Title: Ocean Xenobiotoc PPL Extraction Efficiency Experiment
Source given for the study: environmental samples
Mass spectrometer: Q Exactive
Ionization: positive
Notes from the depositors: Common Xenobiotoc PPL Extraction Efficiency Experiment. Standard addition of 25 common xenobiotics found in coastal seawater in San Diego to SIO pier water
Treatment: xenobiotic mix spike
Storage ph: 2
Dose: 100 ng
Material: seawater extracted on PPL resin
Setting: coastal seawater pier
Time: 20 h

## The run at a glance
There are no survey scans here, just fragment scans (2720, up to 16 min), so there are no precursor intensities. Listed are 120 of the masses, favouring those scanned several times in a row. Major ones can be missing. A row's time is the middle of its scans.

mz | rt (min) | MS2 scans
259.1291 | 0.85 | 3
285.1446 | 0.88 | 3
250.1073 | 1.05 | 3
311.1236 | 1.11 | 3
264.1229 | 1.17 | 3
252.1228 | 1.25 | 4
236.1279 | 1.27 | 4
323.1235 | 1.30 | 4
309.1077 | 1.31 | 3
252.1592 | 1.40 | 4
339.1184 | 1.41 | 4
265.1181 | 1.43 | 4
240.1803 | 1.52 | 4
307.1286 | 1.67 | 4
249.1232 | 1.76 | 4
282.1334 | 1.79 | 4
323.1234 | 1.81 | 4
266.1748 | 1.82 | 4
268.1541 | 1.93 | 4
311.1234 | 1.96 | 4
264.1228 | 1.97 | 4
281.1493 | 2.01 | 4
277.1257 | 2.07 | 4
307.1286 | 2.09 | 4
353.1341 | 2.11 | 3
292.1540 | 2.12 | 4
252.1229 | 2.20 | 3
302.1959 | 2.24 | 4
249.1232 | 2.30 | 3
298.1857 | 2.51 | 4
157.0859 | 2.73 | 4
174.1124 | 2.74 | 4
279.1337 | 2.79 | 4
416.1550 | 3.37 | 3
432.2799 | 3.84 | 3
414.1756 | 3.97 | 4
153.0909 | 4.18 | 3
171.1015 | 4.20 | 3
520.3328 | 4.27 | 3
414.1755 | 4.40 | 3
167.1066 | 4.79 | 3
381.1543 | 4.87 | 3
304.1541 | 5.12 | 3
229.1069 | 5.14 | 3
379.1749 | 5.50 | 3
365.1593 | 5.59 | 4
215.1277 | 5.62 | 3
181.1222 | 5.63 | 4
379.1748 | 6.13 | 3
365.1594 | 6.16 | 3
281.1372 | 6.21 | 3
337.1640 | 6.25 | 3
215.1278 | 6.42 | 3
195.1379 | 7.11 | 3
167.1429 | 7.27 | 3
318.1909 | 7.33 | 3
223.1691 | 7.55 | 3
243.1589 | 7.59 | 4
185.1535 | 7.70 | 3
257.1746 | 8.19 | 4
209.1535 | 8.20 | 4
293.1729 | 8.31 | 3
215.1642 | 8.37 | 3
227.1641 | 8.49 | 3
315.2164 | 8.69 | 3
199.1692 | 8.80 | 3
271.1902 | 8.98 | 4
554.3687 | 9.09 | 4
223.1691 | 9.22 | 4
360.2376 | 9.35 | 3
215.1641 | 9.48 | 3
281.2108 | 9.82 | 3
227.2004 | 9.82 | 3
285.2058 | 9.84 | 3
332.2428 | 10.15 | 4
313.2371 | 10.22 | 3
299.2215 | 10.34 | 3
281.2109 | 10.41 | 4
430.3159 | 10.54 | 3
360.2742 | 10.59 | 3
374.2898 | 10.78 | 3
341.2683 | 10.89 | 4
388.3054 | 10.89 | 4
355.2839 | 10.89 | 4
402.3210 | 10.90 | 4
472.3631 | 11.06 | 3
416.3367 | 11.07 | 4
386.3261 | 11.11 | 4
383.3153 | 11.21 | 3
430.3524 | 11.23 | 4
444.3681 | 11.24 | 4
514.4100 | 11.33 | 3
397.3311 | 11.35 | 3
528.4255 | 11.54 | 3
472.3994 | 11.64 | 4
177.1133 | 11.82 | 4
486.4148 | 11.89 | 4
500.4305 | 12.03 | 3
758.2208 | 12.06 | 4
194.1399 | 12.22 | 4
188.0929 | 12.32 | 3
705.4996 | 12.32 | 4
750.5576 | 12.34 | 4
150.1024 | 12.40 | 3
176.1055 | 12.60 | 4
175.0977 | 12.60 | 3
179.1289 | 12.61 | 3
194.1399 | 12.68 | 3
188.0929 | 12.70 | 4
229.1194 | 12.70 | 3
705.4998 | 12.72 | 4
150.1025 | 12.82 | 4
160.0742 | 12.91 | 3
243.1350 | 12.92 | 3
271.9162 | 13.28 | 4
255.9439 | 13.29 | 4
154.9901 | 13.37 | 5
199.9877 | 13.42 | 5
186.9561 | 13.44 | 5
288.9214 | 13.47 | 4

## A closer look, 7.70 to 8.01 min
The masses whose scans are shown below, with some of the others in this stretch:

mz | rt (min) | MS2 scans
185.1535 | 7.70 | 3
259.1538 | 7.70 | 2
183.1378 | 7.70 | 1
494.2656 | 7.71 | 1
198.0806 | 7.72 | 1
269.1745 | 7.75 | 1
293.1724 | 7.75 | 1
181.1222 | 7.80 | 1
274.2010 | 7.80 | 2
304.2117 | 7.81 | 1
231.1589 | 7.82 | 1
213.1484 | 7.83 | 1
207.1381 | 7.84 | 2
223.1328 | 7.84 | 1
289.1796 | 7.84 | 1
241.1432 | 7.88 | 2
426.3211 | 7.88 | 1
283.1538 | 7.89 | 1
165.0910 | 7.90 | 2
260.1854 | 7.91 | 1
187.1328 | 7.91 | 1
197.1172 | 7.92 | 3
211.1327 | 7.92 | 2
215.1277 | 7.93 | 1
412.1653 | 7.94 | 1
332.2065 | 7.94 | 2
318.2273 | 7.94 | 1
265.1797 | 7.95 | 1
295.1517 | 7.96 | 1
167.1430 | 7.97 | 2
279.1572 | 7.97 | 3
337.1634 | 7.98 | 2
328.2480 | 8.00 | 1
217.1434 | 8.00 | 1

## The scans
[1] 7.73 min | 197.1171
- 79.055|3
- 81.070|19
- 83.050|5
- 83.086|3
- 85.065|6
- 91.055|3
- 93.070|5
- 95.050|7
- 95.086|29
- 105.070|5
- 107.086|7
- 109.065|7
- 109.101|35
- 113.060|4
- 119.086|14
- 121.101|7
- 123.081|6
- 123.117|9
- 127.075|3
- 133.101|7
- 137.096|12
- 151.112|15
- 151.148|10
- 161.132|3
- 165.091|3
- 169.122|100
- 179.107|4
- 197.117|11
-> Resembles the [M+H]+ spectrum of Safranal (CC1=C(C=O)C(C)(C)CC=C1, m/z 151.1117); the precursor differs by +CH2O2. That gives C11H16O3 ([M+H]+). The scaffold is a hypothesis.
Fragment ions: 197.117: precursor | 179.107: C11H15O2+ (loss of H2O) | 169.122: C10H17O2+ (loss of CO) | 151.112: C10H15O+ (loss of CH2O2) | 127.075: C7H11O2+ (loss of C4H6O) | 123.117: C9H15+ (loss of C2H2O3) | 113.060: C6H9O2+ (loss of C5H8O) | 109.101: C8H13+ (loss of C3H4O3) | 109.065: C7H9O+ (loss of C4H8O2) | 107.086: C8H11+ (loss of C3H6O3) | 105.070: C8H9+ (loss of C3H8O3) | 95.086: C7H11+ | 93.070: C7H9+ | 81.070: C6H9+

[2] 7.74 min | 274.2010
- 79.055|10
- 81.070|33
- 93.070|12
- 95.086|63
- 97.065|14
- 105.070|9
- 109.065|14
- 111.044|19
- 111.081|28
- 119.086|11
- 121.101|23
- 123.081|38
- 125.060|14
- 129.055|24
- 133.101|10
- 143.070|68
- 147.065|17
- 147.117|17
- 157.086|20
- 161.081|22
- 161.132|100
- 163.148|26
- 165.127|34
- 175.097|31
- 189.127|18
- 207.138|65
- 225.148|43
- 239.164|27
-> The ion is C14H28NO4+.
Fragment ions: 239.164: C14H23O3+ (loss of H2O + NH3) | 225.148: C13H21O3+ | 207.138: C13H19O2+ | 189.127: C13H17O+ | 175.097: C8H15O4+ (loss of C6H13N) | 165.127: C11H17O+ | 163.148: C12H19+ | 161.132: C12H17+ | 161.081: C7H13O4+ | 157.086: C8H13O3+ | 147.117: C11H15+ | 147.065: C6H11O4+ | 143.070: C7H11O3+ | 129.055: C6H9O3+ | 125.060: C7H9O2+ | 119.086: C9H11+ | 111.081: C7H11O+ | 111.044: C6H7O2+ | 109.065: C7H9O+ | 105.070: C8H9+ | 97.065: C6H9O+ | 95.086: C7H11+ | 93.070: C7H9+ | 81.070: C6H9+ | 79.055: C6H7+

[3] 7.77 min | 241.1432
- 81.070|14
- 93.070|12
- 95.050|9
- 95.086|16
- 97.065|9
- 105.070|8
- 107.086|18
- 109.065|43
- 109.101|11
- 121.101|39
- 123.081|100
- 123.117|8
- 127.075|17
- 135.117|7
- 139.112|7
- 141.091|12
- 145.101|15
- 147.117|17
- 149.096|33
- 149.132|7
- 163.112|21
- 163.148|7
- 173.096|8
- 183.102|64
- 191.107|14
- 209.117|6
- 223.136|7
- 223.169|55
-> The ion is C13H21O4+.
Fragment ions: 209.117: C12H17O3+ (loss of CH4O) | 191.107: C12H15O2+ | 183.102: C10H15O3+ (loss of C3H6O) | 173.096: C12H13O+ | 163.148: C12H19+ (loss of CH2O4) | 163.112: C11H15O+ (loss of C2H6O3) | 149.132: C11H17+ (loss of C2H4O4) | 149.096: C10H13O+ (loss of C3H8O3) | 147.117: C11H15+ (loss of C2H6O4) | 145.101: C11H13+ | 141.091: C8H13O2+ | 139.112: C9H15O+ | 135.117: C10H15+ | 127.075: C7H11O2+ | 123.117: C9H15+ | 109.101: C8H13+ | 109.065: C7H9O+ | 107.086: C8H11+ | 105.070: C8H9+ | 97.065: C6H9O+ | 95.086: C7H11+ | 95.050: C6H7O+ | 93.070: C7H9+ | 81.070: C6H9+

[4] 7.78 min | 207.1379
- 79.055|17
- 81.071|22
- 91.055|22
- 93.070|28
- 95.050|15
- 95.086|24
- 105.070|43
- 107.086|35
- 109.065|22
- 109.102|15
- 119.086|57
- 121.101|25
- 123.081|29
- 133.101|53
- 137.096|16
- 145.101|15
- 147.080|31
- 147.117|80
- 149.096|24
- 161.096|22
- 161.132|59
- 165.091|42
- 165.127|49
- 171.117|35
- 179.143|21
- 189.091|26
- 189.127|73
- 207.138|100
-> The ion is C13H19O2+.
Fragment ions: 207.138: precursor | 189.127: C13H17O+ (loss of H2O) | 179.143: C12H19O+ (loss of CO) | 171.117: C13H15+ (loss of 2 H2O) | 165.127: C11H17O+ (loss of C2H2O) | 165.091: C10H13O2+ (loss of C3H6) | 161.132: C12H17+ (loss of CH2O2) | 161.096: C11H13O+ (loss of C2H6O) | 149.096: C10H13O+ (loss of C3H6O) | 147.117: C11H15+ (loss of C2H4O2) | 147.080: C10H11O+ (loss of C3H8O) | 145.101: C11H13+ (loss of C2H6O2) | 137.096: C9H13O+ (loss of C4H6O) | 119.086: C9H11+ (loss of C4H8O2) | 109.102: C8H13+ (loss of C5H6O2) | 109.065: C7H9O+ (loss of C6H10O) | 107.086: C8H11+ | 105.070: C8H9+ | 95.086: C7H11+ | 95.050: C6H7O+ | 93.070: C7H9+ | 91.055: C7H7+ | 81.071: C6H9+ | 79.055: C6H7+

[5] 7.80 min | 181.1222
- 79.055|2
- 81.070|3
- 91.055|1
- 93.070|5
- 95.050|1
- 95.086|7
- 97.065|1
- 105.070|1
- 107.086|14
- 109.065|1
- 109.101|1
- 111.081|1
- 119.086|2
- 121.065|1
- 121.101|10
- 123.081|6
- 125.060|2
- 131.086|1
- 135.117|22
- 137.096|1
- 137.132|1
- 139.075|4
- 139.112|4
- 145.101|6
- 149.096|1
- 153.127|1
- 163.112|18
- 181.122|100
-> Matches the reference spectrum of Dihydroactinidiolide. Formula C11H16O2, ion [M+H]+, structure CC1(C)CCCC2(C)OC(=O)C=C12. Isomers are not excluded.
Fragment ions: 181.122: precursor | 163.112: C11H15O+ (loss of H2O) | 153.127: C10H17O+ (loss of CO) | 145.101: C11H13+ (loss of 2 H2O) | 139.075: C8H11O2+ (loss of C3H6) | 137.132: C10H17+ (loss of CO2) | 135.117: C10H15+ (loss of CH2O2) | 125.060: C7H9O2+ (loss of C4H8) | 121.065: C8H9O+ (loss of C3H8O) | 119.086: C9H11+ (loss of C2H6O2) | 109.101: C8H13+ (loss of C3H4O2) | 107.086: C8H11+ (loss of C3H6O2) | 105.070: C8H9+ (loss of C3H8O2) | 97.065: C6H9O+ (loss of C5H8O) | 95.086: C7H11+ (loss of C4H6O2) | 93.070: C7H9+ (loss of C4H8O2) | 91.055: C7H7+ (loss of C4H10O2) | 81.070: C6H9+ | 79.055: C6H7+

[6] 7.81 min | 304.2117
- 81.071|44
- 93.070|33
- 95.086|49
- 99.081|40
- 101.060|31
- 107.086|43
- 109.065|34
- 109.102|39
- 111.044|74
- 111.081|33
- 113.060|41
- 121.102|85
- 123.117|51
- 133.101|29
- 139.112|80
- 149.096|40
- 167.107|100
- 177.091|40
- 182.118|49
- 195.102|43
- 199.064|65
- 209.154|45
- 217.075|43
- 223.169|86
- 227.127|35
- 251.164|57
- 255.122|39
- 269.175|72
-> Likely formula C15H26O5 ([M+NH4]+, ion C15H30NO5+).
Fragment ions: 269.175: C15H25O4+ (loss of H2O + NH3) | 251.164: C15H23O3+ (loss of 2 H2O + NH3) | 227.127: C12H19O4+ | 223.169: C14H23O2+ | 209.154: C13H21O2+ | 167.107: C10H15O2+ | 149.096: C10H13O+ | 139.112: C9H15O+ | 123.117: C9H15+ | 113.060: C6H9O2+ | 111.081: C7H11O+ | 111.044: C6H7O2+ | 109.102: C8H13+ | 109.065: C7H9O+ | 107.086: C8H11+ | 101.060: C5H9O2+ | 99.081: C6H11O+ | 95.086: C7H11+ | 93.070: C7H9+ | 81.071: C6H9+

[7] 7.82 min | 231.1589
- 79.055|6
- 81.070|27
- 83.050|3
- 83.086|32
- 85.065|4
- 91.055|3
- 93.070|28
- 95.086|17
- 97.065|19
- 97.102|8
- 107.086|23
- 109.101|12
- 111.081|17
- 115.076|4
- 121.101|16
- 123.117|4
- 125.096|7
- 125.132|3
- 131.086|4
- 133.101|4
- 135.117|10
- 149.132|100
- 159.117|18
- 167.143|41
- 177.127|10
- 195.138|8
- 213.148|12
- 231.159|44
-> Level 2: Dodecanedioic acid | C12H22O4 | [M+H]+ | O=C(O)CCCCCCCCCCC(=O)O The spectrum does not place double bonds or branches.
Fragment ions: 231.159: precursor | 213.148: C12H21O3+ (loss of H2O) | 195.138: C12H19O2+ (loss of 2 H2O) | 177.127: C12H17O+ (loss of 3 H2O) | 167.143: C11H19O+ (loss of CH2O2 + H2O) | 159.117: C12H15+ | 149.132: C11H17+ | 135.117: C10H15+ | 131.086: C10H11+ | 125.132: C9H17+ | 125.096: C8H13O+ | 123.117: C9H15+ | 115.076: C6H11O2+ | 111.081: C7H11O+ | 109.101: C8H13+ | 107.086: C8H11+ | 97.102: C7H13+ | 97.065: C6H9O+ | 95.086: C7H11+ | 93.070: C7H9+ | 91.055: C7H7+ | 85.065: C5H9O+ | 83.086: C6H11+ | 83.050: C5H7O+ | 81.070: C6H9+ | 79.055: C6H7+

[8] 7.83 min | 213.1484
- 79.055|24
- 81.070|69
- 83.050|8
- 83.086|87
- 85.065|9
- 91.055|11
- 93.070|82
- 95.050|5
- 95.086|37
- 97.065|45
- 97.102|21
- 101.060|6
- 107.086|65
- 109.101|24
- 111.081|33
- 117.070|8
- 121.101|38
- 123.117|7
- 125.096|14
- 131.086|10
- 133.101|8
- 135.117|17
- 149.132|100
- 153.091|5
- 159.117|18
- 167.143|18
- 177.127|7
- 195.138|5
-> The ion is C12H21O3+.
Fragment ions: 195.138: C12H19O2+ (loss of H2O) | 177.127: C12H17O+ (loss of 2 H2O) | 167.143: C11H19O+ (loss of CH2O2) | 159.117: C12H15+ (loss of 3 H2O) | 153.091: C9H13O2+ (loss of C3H8O) | 149.132: C11H17+ (loss of CH2O2 + H2O) | 135.117: C10H15+ (loss of C2H6O3) | 131.086: C10H11+ | 125.096: C8H13O+ (loss of C4H8O2) | 123.117: C9H15+ (loss of C3H6O3) | 117.070: C9H9+ | 111.081: C7H11O+ | 109.101: C8H13+ | 107.086: C8H11+ | 101.060: C5H9O2+ | 97.102: C7H13+ | 97.065: C6H9O+ | 95.086: C7H11+ | 95.050: C6H7O+ | 93.070: C7H9+ | 91.055: C7H7+ | 85.065: C5H9O+ | 83.086: C6H11+ | 83.050: C5H7O+ | 81.070: C6H9+ | 79.055: C6H7+

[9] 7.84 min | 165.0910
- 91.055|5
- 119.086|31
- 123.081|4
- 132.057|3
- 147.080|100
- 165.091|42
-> The ion is C10H13O2+.
Fragment ions: 165.091: precursor | 147.080: C10H11O+ (loss of H2O) | 119.086: C9H11+ (loss of CH2O2) | 91.055: C7H7+ (loss of C3H6O2)

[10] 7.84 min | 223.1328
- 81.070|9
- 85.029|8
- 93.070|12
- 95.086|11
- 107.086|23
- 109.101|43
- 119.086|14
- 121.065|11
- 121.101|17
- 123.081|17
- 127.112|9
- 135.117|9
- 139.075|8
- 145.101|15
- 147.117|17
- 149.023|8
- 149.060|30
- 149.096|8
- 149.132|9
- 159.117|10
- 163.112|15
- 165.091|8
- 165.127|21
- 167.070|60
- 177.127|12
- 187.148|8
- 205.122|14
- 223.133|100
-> The ion is C13H19O3+.
Fragment ions: 223.133: precursor | 205.122: C13H17O2+ (loss of H2O) | 177.127: C12H17O+ (loss of CH2O2) | 167.070: C9H11O3+ (loss of C4H8) | 165.127: C11H17O+ (loss of C2H2O2) | 165.091: C10H13O2+ (loss of C3H6O) | 163.112: C11H15O+ (loss of C2H4O2) | 159.117: C12H15+ (loss of CH2O2 + H2O) | 149.132: C11H17+ (loss of C2H2O3) | 149.096: C10H13O+ (loss of C3H6O2) | 149.060: C9H9O2+ (loss of C4H10O) | 147.117: C11H15+ (loss of C2H4O3) | 145.101: C11H13+ (loss of C2H6O3) | 139.075: C8H11O2+ (loss of C5H8O) | 135.117: C10H15+ (loss of C3H4O3) | 127.112: C8H15O+ (loss of C5H4O2) | 121.065: C8H9O+ | 119.086: C9H11+ | 109.101: C8H13+ | 107.086: C8H11+ | 95.086: C7H11+ | 93.070: C7H9+ | 85.029: C4H5O2+ | 81.070: C6H9+

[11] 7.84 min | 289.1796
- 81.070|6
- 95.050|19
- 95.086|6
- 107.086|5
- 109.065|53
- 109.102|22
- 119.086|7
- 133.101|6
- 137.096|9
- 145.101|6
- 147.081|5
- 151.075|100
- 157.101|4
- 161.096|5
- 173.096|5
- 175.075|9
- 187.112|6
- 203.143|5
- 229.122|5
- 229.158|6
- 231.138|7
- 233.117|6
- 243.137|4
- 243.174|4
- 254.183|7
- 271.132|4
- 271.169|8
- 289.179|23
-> The ion is C18H25O3+.
Fragment ions: 289.179: precursor | 243.174: C17H23O+ (loss of CH2O2) | 233.117: C14H17O3+ (loss of C4H8) | 231.138: C15H19O2+ (loss of C3H6O) | 229.122: C15H17O2+ (loss of C3H8O) | 203.143: C14H19O+ (loss of C4H6O2) | 187.112: C13H15O+ | 175.075: C11H11O2+ | 173.096: C12H13O+ | 161.096: C11H13O+ | 157.101: C12H13+ | 151.075: C9H11O2+ | 147.081: C10H11O+ | 145.101: C11H13+ | 137.096: C9H13O+ | 119.086: C9H11+ | 109.102: C8H13+ | 109.065: C7H9O+ | 107.086: C8H11+ | 95.086: C7H11+ | 95.050: C6H7O+ | 81.070: C6H9+

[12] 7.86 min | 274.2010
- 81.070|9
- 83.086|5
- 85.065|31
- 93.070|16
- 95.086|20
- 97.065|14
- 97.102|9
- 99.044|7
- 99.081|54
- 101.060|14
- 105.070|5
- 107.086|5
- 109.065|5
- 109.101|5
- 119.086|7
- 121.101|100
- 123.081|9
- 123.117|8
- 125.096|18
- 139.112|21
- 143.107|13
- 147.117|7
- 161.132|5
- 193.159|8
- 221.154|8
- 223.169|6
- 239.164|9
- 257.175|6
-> The ion is C14H28NO4+.
Fragment ions: 257.175: C14H25O4+ (loss of NH3) | 239.164: C14H23O3+ (loss of H2O + NH3) | 221.154: C14H21O2+ (loss of 2 H2O + NH3) | 193.159: C13H21O+ | 161.132: C12H17+ | 147.117: C11H15+ | 143.107: C8H15O2+ | 139.112: C9H15O+ | 125.096: C8H13O+ | 123.117: C9H15+ | 119.086: C9H11+ | 109.101: C8H13+ | 109.065: C7H9O+ | 107.086: C8H11+ | 105.070: C8H9+ | 101.060: C5H9O2+ | 99.081: C6H11O+ | 99.044: C5H7O2+ | 97.102: C7H13+ | 97.065: C6H9O+ | 95.086: C7H11+ | 93.070: C7H9+ | 85.065: C5H9O+ | 83.086: C6H11+ | 81.070: C6H9+

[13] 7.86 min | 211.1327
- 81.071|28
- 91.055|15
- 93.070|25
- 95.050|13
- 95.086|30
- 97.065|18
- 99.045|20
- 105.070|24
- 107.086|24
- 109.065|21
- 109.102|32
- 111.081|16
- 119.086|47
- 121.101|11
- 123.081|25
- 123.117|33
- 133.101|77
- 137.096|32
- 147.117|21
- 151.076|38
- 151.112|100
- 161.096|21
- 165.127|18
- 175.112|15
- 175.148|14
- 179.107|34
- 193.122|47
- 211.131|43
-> The ion is C12H19O3+.
Fragment ions: 211.131: precursor | 193.122: C12H17O2+ (loss of H2O) | 179.107: C11H15O2+ (loss of CH4O) | 175.112: C12H15O+ (loss of 2 H2O) | 165.127: C11H17O+ (loss of CH2O2) | 161.096: C11H13O+ | 151.112: C10H15O+ (loss of C2H4O2) | 151.076: C9H11O2+ (loss of C3H8O) | 147.117: C11H15+ (loss of CH2O2 + H2O) | 137.096: C9H13O+ (loss of C3H6O2) | 123.117: C9H15+ (loss of C3H4O3) | 119.086: C9H11+ (loss of C3H8O3) | 111.081: C7H11O+ | 109.102: C8H13+ | 109.065: C7H9O+ | 107.086: C8H11+ | 105.070: C8H9+ | 99.045: C5H7O2+ | 97.065: C6H9O+ | 95.086: C7H11+ | 95.050: C6H7O+ | 93.070: C7H9+ | 91.055: C7H7+ | 81.071: C6H9+

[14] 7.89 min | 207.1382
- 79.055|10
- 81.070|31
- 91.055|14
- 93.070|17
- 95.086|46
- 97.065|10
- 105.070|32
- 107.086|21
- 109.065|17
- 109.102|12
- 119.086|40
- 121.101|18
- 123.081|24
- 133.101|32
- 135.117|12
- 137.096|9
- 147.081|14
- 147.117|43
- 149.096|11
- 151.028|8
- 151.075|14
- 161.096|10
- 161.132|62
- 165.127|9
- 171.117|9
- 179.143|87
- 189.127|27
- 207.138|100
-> The ion is C13H19O2+.
Fragment ions: 207.138: precursor | 189.127: C13H17O+ (loss of H2O) | 179.143: C12H19O+ (loss of CO) | 171.117: C13H15+ (loss of 2 H2O) | 165.127: C11H17O+ (loss of C2H2O) | 161.132: C12H17+ (loss of CH2O2) | 161.096: C11H13O+ (loss of C2H6O) | 151.075: C9H11O2+ (loss of C4H8) | 149.096: C10H13O+ (loss of C3H6O) | 147.117: C11H15+ (loss of C2H4O2) | 147.081: C10H11O+ (loss of C3H8O) | 137.096: C9H13O+ (loss of C4H6O) | 135.117: C10H15+ (loss of C3H4O2) | 119.086: C9H11+ (loss of C4H8O2) | 109.102: C8H13+ (loss of C5H6O2) | 109.065: C7H9O+ (loss of C6H10O) | 107.086: C8H11+ | 105.070: C8H9+ | 97.065: C6H9O+ | 95.086: C7H11+ | 93.070: C7H9+ | 91.055: C7H7+ | 81.070: C6H9+ | 79.055: C6H7+

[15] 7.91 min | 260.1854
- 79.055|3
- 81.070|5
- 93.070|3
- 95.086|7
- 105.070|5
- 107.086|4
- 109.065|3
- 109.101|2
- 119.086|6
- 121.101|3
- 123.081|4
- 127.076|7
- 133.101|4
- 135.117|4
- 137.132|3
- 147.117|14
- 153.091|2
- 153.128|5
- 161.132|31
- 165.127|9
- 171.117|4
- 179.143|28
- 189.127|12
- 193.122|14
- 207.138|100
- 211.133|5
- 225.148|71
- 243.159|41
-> The ion is C13H26NO4+.
Fragment ions: 243.159: C13H23O4+ (loss of NH3) | 225.148: C13H21O3+ (loss of H2O + NH3) | 211.133: C12H19O3+ | 207.138: C13H19O2+ (loss of 2 H2O + NH3) | 193.122: C12H17O2+ | 189.127: C13H17O+ | 179.143: C12H19O+ | 165.127: C11H17O+ | 161.132: C12H17+ | 153.128: C10H17O+ | 147.117: C11H15+ | 127.076: C7H11O2+ | 119.086: C9H11+ | 105.070: C8H9+ | 95.086: C7H11+ | 81.070: C6H9+

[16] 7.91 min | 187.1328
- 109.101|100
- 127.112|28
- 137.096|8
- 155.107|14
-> Likely formula C10H18O3 ([M+H]+, ion C10H19O3+).
Fragment ions: 155.107: C9H15O2+ (loss of CH4O) | 137.096: C9H13O+ | 127.112: C8H15O+ (loss of C2H4O2) | 109.101: C8H13+ (loss of C2H6O3)

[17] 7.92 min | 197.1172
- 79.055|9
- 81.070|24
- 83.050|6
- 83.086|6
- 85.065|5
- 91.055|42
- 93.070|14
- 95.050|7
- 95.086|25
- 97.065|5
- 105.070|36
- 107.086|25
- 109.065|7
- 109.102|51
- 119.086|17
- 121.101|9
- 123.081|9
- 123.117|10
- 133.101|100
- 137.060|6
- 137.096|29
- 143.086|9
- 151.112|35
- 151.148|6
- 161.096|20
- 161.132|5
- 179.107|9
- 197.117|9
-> The ion is C11H17O3+.
Fragment ions: 197.117: precursor | 179.107: C11H15O2+ (loss of H2O) | 161.096: C11H13O+ (loss of 2 H2O) | 151.112: C10H15O+ (loss of CH2O2) | 143.086: C11H11+ (loss of 3 H2O) | 137.096: C9H13O+ (loss of C2H4O2) | 137.060: C8H9O2+ (loss of C3H8O) | 123.117: C9H15+ (loss of C2H2O3) | 119.086: C9H11+ (loss of C2H6O3) | 109.102: C8H13+ (loss of C3H4O3) | 109.065: C7H9O+ (loss of C4H8O2) | 107.086: C8H11+ (loss of C3H6O3) | 105.070: C8H9+ (loss of C3H8O3) | 97.065: C6H9O+ | 95.086: C7H11+ | 95.050: C6H7O+ | 93.070: C7H9+ | 91.055: C7H7+ | 85.065: C5H9O+ | 83.086: C6H11+ | 83.050: C5H7O+ | 81.070: C6H9+ | 79.055: C6H7+

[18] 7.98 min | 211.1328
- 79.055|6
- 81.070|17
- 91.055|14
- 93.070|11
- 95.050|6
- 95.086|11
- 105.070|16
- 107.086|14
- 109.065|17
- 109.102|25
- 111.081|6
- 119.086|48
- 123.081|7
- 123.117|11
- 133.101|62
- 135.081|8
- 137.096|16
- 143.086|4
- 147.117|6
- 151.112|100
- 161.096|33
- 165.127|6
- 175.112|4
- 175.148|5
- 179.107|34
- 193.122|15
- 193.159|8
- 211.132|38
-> The ion is C12H19O3+.
Fragment ions: 211.132: precursor | 193.122: C12H17O2+ (loss of H2O) | 179.107: C11H15O2+ (loss of CH4O) | 175.112: C12H15O+ (loss of 2 H2O) | 165.127: C11H17O+ (loss of CH2O2) | 161.096: C11H13O+ | 151.112: C10H15O+ (loss of C2H4O2) | 147.117: C11H15+ (loss of CH2O2 + H2O) | 143.086: C11H11+ | 137.096: C9H13O+ (loss of C3H6O2) | 135.081: C9H11O+ (loss of C3H8O2) | 123.117: C9H15+ (loss of C3H4O3) | 119.086: C9H11+ (loss of C3H8O3) | 111.081: C7H11O+ | 109.102: C8H13+ | 109.065: C7H9O+ | 107.086: C8H11+ | 105.070: C8H9+ | 95.086: C7H11+ | 95.050: C6H7O+ | 93.070: C7H9+ | 91.055: C7H7+ | 81.070: C6H9+ | 79.055: C6H7+

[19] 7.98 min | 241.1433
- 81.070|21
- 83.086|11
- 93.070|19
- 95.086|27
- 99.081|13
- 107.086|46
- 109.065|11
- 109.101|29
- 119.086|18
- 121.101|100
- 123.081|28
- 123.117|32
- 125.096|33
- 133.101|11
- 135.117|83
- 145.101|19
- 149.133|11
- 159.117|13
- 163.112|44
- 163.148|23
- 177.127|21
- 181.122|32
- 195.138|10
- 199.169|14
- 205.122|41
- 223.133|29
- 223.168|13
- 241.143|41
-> Likely formula C13H20O4 ([M+H]+, ion C13H21O4+).
Fragment ions: 241.143: precursor | 223.133: C13H19O3+ (loss of H2O) | 205.122: C13H17O2+ (loss of 2 H2O) | 195.138: C12H19O2+ (loss of CH2O2) | 181.122: C11H17O2+ (loss of C2H4O2) | 177.127: C12H17O+ (loss of CH2O2 + H2O) | 163.148: C12H19+ (loss of CH2O4) | 163.112: C11H15O+ (loss of C2H6O3) | 159.117: C12H15+ | 149.133: C11H17+ (loss of C2H4O4) | 145.101: C11H13+ | 135.117: C10H15+ | 125.096: C8H13O+ | 123.117: C9H15+ | 119.086: C9H11+ | 109.101: C8H13+ | 109.065: C7H9O+ | 107.086: C8H11+ | 99.081: C6H11O+ | 95.086: C7H11+ | 93.070: C7H9+ | 83.086: C6H11+ | 81.070: C6H9+

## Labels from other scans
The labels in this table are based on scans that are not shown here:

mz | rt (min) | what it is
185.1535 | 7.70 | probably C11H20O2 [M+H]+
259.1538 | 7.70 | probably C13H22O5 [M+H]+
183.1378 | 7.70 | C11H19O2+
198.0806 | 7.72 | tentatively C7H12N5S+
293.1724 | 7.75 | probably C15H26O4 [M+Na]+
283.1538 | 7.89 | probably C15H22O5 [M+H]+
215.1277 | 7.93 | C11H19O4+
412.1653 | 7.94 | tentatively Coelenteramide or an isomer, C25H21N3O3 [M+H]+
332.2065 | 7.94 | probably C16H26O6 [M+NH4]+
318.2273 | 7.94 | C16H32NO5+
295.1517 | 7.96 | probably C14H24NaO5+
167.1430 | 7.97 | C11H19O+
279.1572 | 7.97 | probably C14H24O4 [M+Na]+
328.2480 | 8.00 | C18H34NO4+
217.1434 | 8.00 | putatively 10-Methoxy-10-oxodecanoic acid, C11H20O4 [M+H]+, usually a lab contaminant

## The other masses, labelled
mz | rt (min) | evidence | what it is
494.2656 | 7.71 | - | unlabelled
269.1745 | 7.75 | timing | probably [M+H-H2O]+ of the molecule that gives 304.2117 (C15H26O5)
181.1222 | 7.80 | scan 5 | putatively Dihydroactinidiolide, C11H16O2 [M+H]+
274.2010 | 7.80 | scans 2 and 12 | C14H28NO4+
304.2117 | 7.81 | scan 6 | probably C15H26O5 [M+NH4]+
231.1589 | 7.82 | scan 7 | putatively Dodecanedioic acid or an isomer, C12H22O4 [M+H]+
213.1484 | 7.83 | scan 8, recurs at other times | C12H21O3+ (perhaps background, or a peak's tail)
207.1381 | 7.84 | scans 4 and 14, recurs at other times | C13H19O2+ (perhaps background, or a peak's tail)
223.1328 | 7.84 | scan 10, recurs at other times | C13H19O3+ (perhaps background, or a peak's tail)
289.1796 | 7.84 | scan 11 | C18H25O3+
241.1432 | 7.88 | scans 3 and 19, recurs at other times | probably C13H20O4 [M+H]+ (perhaps background, or a peak's tail)
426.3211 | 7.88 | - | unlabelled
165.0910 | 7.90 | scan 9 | C10H13O2+
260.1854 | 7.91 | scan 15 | C13H26NO4+
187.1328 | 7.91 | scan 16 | probably C10H18O3 [M+H]+
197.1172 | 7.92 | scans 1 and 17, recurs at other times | probably C11H16O3 [M+H]+ (perhaps background, or a peak's tail)
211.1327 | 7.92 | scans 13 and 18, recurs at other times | C12H19O3+ (perhaps background, or a peak's tail)
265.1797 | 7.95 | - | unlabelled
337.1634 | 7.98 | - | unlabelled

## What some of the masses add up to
- At 7.81 min, 2 masses probably come from one molecule, C15H26O5: 304.2117 [M+NH4]+ and 269.1745 [M+H-H2O]+.